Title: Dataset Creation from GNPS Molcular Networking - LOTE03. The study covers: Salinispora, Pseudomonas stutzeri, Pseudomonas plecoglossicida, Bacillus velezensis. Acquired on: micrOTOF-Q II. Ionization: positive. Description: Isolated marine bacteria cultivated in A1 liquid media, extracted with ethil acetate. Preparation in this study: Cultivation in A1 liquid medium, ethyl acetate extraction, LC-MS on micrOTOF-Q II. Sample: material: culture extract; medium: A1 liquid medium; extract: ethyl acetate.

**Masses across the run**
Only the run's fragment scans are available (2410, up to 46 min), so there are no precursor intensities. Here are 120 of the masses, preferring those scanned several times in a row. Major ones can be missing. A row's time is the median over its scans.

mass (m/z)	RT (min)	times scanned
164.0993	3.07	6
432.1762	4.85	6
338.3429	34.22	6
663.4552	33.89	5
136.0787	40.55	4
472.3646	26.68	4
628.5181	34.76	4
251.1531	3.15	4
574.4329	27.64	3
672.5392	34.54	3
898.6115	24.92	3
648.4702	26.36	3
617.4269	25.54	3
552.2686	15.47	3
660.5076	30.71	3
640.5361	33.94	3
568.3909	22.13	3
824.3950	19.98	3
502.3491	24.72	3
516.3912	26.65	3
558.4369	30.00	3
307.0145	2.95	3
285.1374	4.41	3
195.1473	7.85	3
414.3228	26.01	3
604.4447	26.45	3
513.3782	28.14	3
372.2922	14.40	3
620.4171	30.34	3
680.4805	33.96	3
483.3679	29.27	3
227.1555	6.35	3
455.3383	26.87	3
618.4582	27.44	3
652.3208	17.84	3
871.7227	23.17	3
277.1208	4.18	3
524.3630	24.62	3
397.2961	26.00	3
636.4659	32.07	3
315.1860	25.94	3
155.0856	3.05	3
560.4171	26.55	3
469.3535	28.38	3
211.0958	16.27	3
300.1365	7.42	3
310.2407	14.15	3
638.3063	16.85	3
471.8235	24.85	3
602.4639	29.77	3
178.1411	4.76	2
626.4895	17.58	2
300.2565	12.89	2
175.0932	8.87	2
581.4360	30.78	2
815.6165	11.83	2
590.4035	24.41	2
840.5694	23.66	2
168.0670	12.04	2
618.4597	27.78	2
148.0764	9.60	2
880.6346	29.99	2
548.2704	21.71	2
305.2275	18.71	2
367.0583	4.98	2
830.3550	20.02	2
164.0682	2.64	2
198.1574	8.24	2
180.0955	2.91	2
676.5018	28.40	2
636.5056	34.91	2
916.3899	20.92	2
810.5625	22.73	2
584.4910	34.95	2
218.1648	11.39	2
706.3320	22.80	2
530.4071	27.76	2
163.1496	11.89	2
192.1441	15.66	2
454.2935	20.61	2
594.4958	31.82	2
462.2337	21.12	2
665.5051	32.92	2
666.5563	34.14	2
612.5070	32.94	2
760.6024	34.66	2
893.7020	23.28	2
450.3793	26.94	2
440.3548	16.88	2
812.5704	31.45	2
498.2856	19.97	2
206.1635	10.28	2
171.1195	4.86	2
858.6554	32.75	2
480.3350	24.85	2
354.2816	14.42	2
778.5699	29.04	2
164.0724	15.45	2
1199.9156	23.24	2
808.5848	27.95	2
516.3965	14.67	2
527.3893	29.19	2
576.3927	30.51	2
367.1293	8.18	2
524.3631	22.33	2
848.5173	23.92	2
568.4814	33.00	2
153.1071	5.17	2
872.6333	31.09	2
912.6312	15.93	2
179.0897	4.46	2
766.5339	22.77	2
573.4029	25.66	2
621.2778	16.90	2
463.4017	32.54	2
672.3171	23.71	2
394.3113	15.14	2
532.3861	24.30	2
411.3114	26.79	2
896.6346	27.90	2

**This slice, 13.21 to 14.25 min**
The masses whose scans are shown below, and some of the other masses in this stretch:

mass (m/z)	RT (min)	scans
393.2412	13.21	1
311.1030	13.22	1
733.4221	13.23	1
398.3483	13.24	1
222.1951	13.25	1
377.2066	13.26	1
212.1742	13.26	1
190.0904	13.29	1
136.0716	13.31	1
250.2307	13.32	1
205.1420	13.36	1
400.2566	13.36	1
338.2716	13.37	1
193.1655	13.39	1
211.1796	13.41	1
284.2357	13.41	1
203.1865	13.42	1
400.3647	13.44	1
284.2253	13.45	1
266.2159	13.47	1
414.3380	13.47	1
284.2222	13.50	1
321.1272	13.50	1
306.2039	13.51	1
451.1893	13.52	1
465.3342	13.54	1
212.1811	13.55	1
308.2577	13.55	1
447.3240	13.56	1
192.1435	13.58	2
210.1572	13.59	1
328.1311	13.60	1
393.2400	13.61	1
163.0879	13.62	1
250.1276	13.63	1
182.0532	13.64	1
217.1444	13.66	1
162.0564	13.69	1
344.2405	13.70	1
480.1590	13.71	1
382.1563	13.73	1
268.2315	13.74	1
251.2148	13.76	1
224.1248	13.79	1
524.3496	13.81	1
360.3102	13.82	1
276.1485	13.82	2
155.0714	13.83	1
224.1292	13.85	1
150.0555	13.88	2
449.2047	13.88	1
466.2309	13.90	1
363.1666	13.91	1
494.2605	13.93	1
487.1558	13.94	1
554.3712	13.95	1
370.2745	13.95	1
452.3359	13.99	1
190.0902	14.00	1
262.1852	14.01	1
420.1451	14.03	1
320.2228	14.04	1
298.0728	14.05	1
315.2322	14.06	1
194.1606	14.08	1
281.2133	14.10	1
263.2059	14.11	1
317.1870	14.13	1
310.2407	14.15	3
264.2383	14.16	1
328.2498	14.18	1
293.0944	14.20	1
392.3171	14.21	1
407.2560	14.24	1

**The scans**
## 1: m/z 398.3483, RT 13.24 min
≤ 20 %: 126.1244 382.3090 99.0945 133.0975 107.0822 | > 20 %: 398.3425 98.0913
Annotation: The ion is C27H44NO+.

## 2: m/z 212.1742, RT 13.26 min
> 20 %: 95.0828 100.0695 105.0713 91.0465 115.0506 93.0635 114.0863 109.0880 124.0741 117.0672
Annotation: Formula: undetermined. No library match.

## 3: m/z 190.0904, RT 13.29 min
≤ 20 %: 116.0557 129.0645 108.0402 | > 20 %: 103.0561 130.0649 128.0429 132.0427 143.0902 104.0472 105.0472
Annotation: Tentative composition C8H16NO2S+. Much of the strong signal is not assigned to this ion.

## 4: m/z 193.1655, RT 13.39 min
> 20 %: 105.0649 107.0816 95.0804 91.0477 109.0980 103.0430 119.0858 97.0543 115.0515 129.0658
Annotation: Formula: undetermined. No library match.

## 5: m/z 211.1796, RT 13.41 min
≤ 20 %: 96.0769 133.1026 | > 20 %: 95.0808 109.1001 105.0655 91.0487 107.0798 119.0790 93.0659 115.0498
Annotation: Formula: undetermined. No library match.

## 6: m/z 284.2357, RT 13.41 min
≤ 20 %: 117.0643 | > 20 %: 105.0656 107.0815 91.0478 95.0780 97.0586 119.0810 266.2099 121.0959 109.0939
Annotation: Formula: undetermined. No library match.

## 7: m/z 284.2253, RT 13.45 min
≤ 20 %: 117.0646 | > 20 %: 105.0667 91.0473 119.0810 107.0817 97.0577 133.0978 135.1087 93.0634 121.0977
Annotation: Formula: undetermined. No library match.

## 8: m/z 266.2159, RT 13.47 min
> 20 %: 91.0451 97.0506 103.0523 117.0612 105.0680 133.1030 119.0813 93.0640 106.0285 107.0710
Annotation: Formula: undetermined. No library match.

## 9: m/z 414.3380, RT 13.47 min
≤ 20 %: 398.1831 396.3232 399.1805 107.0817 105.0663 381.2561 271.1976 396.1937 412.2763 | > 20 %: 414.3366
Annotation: Tentative composition C27H44NO2+.

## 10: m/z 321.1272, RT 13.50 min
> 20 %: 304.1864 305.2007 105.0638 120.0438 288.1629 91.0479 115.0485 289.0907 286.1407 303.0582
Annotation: Low-mass fragments fit 115.0485 C4H7N2O2+. Formula: undetermined. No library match.

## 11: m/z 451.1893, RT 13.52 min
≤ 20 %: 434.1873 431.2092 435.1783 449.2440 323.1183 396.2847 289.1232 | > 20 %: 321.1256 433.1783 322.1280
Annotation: Neutral losses: H2O to 433.1783. Candidate ion formulas, none certain: C25H27N2O6+ 0.38. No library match.

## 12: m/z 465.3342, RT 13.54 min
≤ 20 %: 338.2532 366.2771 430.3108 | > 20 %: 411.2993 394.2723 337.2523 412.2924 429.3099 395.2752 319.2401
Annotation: Ion C26H45N2O5+, likely [M+H]+ of C26H44N2O5; structure open. Estimated probability 0.94. Class: Steroids and steroid derivatives.
Chance of each structure for C26H44N2O5 [M+H]+:
  CC(CCC(=O)NCC(N)=O)C1CCC2C3C(O)CC4CC(O)CCC4(C)C3CC(O)C12C (in silico) 0.16
  none of these 0.84
Fragment ions:
  394.2723 C26H36NO2+
  411.2993 C26H39N2O2+ loss of 3 H2O
  429.3099 C26H41N2O3+ loss of 2 H2O

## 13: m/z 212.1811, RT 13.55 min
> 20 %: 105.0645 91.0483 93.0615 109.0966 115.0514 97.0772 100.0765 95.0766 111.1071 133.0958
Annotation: Formula: undetermined. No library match.

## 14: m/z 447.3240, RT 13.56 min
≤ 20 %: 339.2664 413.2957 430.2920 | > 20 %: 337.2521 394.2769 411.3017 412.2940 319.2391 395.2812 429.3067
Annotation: Elutes with scan 12, and the two masses fit one molecule, C26H44N2O5, as [M+H]+ there and [M+H-H2O]+ here. The ion is then C26H43N2O4+.
Fragment ions:
  394.2769 C26H36NO2+ loss of 2 H2O + NH3
  411.3017 C26H39N2O2+ loss of 2 H2O
  429.3067 C26H41N2O3+ loss of H2O
  430.2920 C26H40NO4+ loss of NH3

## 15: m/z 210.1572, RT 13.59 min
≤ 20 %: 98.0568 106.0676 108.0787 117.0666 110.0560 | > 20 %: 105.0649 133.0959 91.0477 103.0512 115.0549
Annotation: Low-mass fragments fit 133.0959 C5H13N2O2+. Formula: undetermined. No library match.

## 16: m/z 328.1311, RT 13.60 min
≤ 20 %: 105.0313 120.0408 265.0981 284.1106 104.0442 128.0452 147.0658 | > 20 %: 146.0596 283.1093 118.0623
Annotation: Tentative composition C17H18N3O4+. Estimated probability 0.83.
Fragment ions:
  105.0313 C2H5N2O3+
  118.0623 C3H8N3O2+
  128.0452 C4H6N3O2+
  146.0596 C9H8NO+
  265.0981 C16H13N2O2+ loss of CH5NO2
  283.1093 C16H15N2O3+ loss of CH3NO

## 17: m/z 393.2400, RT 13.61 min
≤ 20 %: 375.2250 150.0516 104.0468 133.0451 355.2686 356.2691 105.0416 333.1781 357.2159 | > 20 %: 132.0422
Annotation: Candidate ion formulas, none certain: C21H33N2O5+ 0.10. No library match.

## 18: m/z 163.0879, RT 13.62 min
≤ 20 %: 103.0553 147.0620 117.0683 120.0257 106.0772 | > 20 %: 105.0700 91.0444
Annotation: Tentative composition C9H11N2O+. Estimated probability 0.51.
Chance of each structure for C9H10N2O [M+H]+:
  4,5-bis(prop-2-enyl)pyrazol-3-one, C=CCC1=C(CC=C)C(=O)N=N1 0.11
  none of these 0.89
Fragment ions:
  103.0553 C8H7+ loss of CH4N2O
  105.0700 C8H9+ loss of CH2N2O

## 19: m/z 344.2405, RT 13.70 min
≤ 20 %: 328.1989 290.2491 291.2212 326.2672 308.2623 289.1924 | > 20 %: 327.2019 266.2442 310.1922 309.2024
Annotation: Neutral losses: H2O + NH3 to 309.2024, HCl to 308.2623. Formula: undetermined. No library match.

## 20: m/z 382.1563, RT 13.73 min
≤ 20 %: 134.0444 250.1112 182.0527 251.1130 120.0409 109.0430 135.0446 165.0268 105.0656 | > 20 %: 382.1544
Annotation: Likely CSc1nc(NCC=C(C)C)c2ncn(C3OC(CO)C(O)C3O)c2n1 (C16H23N5O4S, [M+H]+). Estimated probability 0.72. Class: Purine nucleosides.
Chance of each structure for C16H23N5O4S [M+H]+:
  CSc1nc(NCC=C(C)C)c2ncn(C3OC(CO)C(O)C3O)c2n1 0.72
  none of these 0.28
Fragment ions:
  105.0656 C3H9N2O2+
  109.0430 C2H9N2OS+
  135.0446 C8H7O2+
  382.1544 C16H24N5O4S+ (precursor)

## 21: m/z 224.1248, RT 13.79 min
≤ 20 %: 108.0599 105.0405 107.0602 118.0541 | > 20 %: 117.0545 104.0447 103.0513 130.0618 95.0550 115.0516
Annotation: Low-mass fragments fit 117.0545 C5H9O3+. Candidate ion formulas, none certain: C7H18N3O5+ 0.14. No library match.

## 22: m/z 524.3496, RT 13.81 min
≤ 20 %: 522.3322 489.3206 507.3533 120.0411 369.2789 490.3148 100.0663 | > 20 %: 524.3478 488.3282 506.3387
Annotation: Neutral losses: H2O to 506.3387, 2 H2O to 488.3282. Formula: undetermined. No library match.

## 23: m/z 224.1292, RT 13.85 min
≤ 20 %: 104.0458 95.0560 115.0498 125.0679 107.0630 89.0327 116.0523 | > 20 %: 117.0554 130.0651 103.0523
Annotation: Tentative composition C12H18NO3+. Estimated probability 0.58.
Fragment ions:
  117.0554 C5H9O3+
  130.0651 C9H8N+

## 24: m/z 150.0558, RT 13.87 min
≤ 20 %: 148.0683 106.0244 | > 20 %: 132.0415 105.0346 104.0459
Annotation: The ion is C8H8NO2+.

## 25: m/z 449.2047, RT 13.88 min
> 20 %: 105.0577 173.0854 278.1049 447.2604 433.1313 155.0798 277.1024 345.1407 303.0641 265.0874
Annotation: The ion is C20H33O11+. Another ion of the same compound would help confirm this. Much of the strong signal is not assigned to this ion.

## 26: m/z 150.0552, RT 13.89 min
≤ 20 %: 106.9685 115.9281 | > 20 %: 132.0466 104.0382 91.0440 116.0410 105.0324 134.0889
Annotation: The ion is C8H8NO2+. A better scan would help confirm this. Much of the strong signal is not assigned to this ion.

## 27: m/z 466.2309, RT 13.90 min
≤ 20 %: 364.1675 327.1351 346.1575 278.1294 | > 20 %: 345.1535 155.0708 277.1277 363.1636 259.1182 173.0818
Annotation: Ion C20H36NO11+, likely [M+NH4]+ of C20H32O11; structure open. Estimated probability 0.94. Class: Carboxylic acids and derivatives.
Chance of each structure for C20H32O11 [M+NH4]+:
  CC(O)CC(=O)OC(C)CC(=O)OC(C)CC(=O)OC(C)CC(=O)OC(C)CC(=O)O 0.38
  none of these 0.62
Fragment ions:
  155.0708 C8H11O3+
  173.0818 C8H13O4+
  259.1182 C12H19O6+
  277.1277 C12H21O7+
  345.1535 C16H25O8+
  363.1636 C16H27O9+

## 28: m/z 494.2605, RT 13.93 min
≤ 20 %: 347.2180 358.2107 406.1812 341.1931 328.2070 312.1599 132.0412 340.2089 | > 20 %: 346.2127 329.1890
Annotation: Candidate ion formulas, none certain: C26H40NO6S+ 0.45. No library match.

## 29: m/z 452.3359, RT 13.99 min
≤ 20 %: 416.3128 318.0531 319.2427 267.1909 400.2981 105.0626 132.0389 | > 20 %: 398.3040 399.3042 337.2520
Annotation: Tentative composition C26H46NO5+. A better scan would help confirm this. Estimated probability 0.78.
Fragment ions:
  319.2427 C24H31+
  337.2520 C24H33O+
  398.3040 C26H40NO2+ loss of 3 H2O
  416.3128 C26H42NO3+ loss of 2 H2O

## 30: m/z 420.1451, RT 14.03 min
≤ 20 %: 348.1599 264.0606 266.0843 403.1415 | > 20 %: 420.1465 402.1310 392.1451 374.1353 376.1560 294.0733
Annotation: Neutral losses: H2O to 402.1310, CO2 to 376.1560, CH2O2 to 374.1353. Candidate ion formulas, none certain: C16H26N3O8S+ 0.14. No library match.

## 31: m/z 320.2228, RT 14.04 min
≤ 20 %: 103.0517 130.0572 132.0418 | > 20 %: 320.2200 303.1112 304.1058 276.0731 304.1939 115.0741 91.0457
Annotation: Tentative composition C17H31NNaO3+. Another ion of the same compound would help confirm this. Much of the strong signal is not assigned to this ion.

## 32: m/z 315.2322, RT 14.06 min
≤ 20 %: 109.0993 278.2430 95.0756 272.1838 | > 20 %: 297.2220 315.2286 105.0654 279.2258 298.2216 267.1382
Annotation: Tentative composition C21H31O2+. Much of the strong signal is not assigned to this ion.

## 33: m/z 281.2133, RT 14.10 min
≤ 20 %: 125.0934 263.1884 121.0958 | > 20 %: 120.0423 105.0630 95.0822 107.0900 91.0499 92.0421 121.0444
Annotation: Tentative composition C17H29O3+. Another ion of the same compound would help confirm this. Much of the strong signal is not assigned to this ion.

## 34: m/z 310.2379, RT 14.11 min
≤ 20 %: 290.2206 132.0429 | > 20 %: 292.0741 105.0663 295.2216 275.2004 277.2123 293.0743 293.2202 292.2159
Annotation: Tentative composition C18H32NO3+. A better scan would help confirm this. Much of the strong signal is not assigned to this ion.

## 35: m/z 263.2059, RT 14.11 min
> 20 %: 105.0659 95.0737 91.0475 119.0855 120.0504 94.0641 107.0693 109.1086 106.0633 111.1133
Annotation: Formula: undetermined. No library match.

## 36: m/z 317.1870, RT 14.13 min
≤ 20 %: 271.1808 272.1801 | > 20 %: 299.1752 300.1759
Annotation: Ion C18H25N2O3+, likely [M+H]+ of C18H24N2O3; structure open. Estimated probability 0.85.
Fragment ions:
  271.1808 C17H23N2O+ loss of CH2O2
  299.1752 C18H23N2O2+ loss of H2O

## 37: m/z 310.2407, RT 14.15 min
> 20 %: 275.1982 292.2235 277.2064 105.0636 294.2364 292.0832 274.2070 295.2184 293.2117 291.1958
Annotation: Tentative composition C18H32NO3+. Much of the strong signal is not assigned to this ion.

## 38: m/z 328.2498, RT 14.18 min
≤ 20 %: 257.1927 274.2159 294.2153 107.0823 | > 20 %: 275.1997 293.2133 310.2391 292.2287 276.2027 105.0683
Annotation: The ion is C18H34NO4+. Estimated probability 0.98.
Fragment ions:
  105.0683 C8H9+
  257.1927 C18H25O+
  274.2159 C18H28NO+ loss of 3 H2O
  275.1997 C18H27O2+ loss of 2 H2O + NH3
  292.2287 C18H30NO2+ loss of 2 H2O
  293.2133 C18H29O3+ loss of H2O + NH3
  310.2391 C18H32NO3+ loss of H2O

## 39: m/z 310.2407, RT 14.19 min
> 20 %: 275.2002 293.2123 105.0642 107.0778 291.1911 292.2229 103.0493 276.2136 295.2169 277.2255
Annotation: Tentative composition C18H32NO3+. Much of the strong signal is not assigned to this ion.

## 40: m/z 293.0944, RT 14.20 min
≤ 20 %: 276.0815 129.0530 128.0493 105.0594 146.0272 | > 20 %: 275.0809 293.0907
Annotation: Ion C17H13N2O3+, likely [M+H]+ of C17H12N2O3; structure open. Estimated probability 0.73.
Fragment ions:
  128.0493 C9H6N+
  275.0809 C17H11N2O2+ loss of H2O
  293.0907 C17H13N2O3+ (precursor)

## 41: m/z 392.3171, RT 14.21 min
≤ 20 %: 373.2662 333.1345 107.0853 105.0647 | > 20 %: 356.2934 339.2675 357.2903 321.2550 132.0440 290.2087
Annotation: Tentative composition C24H42NO3+.

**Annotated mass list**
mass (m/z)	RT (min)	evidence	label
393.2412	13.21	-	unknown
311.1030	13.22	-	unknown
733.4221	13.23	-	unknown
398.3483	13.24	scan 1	probably C27H44NO+
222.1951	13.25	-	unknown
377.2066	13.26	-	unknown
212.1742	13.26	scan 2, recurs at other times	unknown (perhaps background, or a peak's tail)
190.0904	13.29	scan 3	tentatively C8H16NO2S+ (the spectrum may be mixed)
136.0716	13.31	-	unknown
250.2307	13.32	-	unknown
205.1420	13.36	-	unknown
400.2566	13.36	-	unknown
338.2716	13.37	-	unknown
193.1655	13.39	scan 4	unknown
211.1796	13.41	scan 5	unknown
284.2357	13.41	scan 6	unknown
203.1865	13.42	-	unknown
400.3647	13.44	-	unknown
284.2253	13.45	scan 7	unknown
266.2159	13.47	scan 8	unknown
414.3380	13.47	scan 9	tentatively C27H44NO2+
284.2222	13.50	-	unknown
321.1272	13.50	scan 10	unknown
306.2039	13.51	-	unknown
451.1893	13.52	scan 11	unknown
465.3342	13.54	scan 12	probably C26H44N2O5 [M+H]+
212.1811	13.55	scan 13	unknown
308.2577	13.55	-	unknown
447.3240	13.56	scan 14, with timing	probably [M+H-H2O]+ of the molecule that gives 465.3342 (C26H44N2O5)
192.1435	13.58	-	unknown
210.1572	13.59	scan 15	unknown
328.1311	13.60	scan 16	tentatively C17H18N3O4+
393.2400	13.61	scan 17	unknown
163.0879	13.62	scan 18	tentatively C9H11N2O+
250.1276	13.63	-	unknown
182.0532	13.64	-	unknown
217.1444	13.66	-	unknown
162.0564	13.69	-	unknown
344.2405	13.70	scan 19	unknown
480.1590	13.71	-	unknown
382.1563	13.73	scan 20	likely CSc1nc(NCC=C(C)C)c2ncn(C3OC(CO)C(O)C3O)c2n1, C16H23N5O4S [M+H]+
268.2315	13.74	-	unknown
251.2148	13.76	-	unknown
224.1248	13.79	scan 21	unknown
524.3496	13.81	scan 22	unknown
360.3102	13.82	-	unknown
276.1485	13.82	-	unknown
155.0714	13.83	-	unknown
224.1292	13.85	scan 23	tentatively C12H18NO3+
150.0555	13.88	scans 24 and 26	probably C8H8NO2+
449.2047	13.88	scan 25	probably C20H33O11+ (the spectrum may be mixed)
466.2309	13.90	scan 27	probably C20H32O11 [M+NH4]+
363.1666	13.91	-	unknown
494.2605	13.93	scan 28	unknown
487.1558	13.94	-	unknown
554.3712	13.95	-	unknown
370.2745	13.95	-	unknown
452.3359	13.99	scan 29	tentatively C26H46NO5+
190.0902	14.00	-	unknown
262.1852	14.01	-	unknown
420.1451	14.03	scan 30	unknown
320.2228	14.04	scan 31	tentatively C17H31NNaO3+ (the spectrum may be mixed)
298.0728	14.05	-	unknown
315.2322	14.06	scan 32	tentatively C21H31O2+ (the spectrum may be mixed)
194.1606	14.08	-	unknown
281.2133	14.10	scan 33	tentatively C17H29O3+ (the spectrum may be mixed)
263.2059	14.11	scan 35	unknown
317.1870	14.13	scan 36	probably C18H24N2O3 [M+H]+
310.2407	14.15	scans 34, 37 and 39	tentatively C18H32NO3+ (the spectrum may be mixed)
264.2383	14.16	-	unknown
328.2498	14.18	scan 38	C18H34NO4+
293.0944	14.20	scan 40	probably C17H12N2O3 [M+H]+
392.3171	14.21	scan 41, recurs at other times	tentatively C24H42NO3+ (perhaps background, or a peak's tail)
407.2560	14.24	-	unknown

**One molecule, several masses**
- At 13.54 min, 2 masses probably come from one molecule, C26H44N2O5: 465.3342 [M+H]+ and 447.3240 [M+H-H2O]+.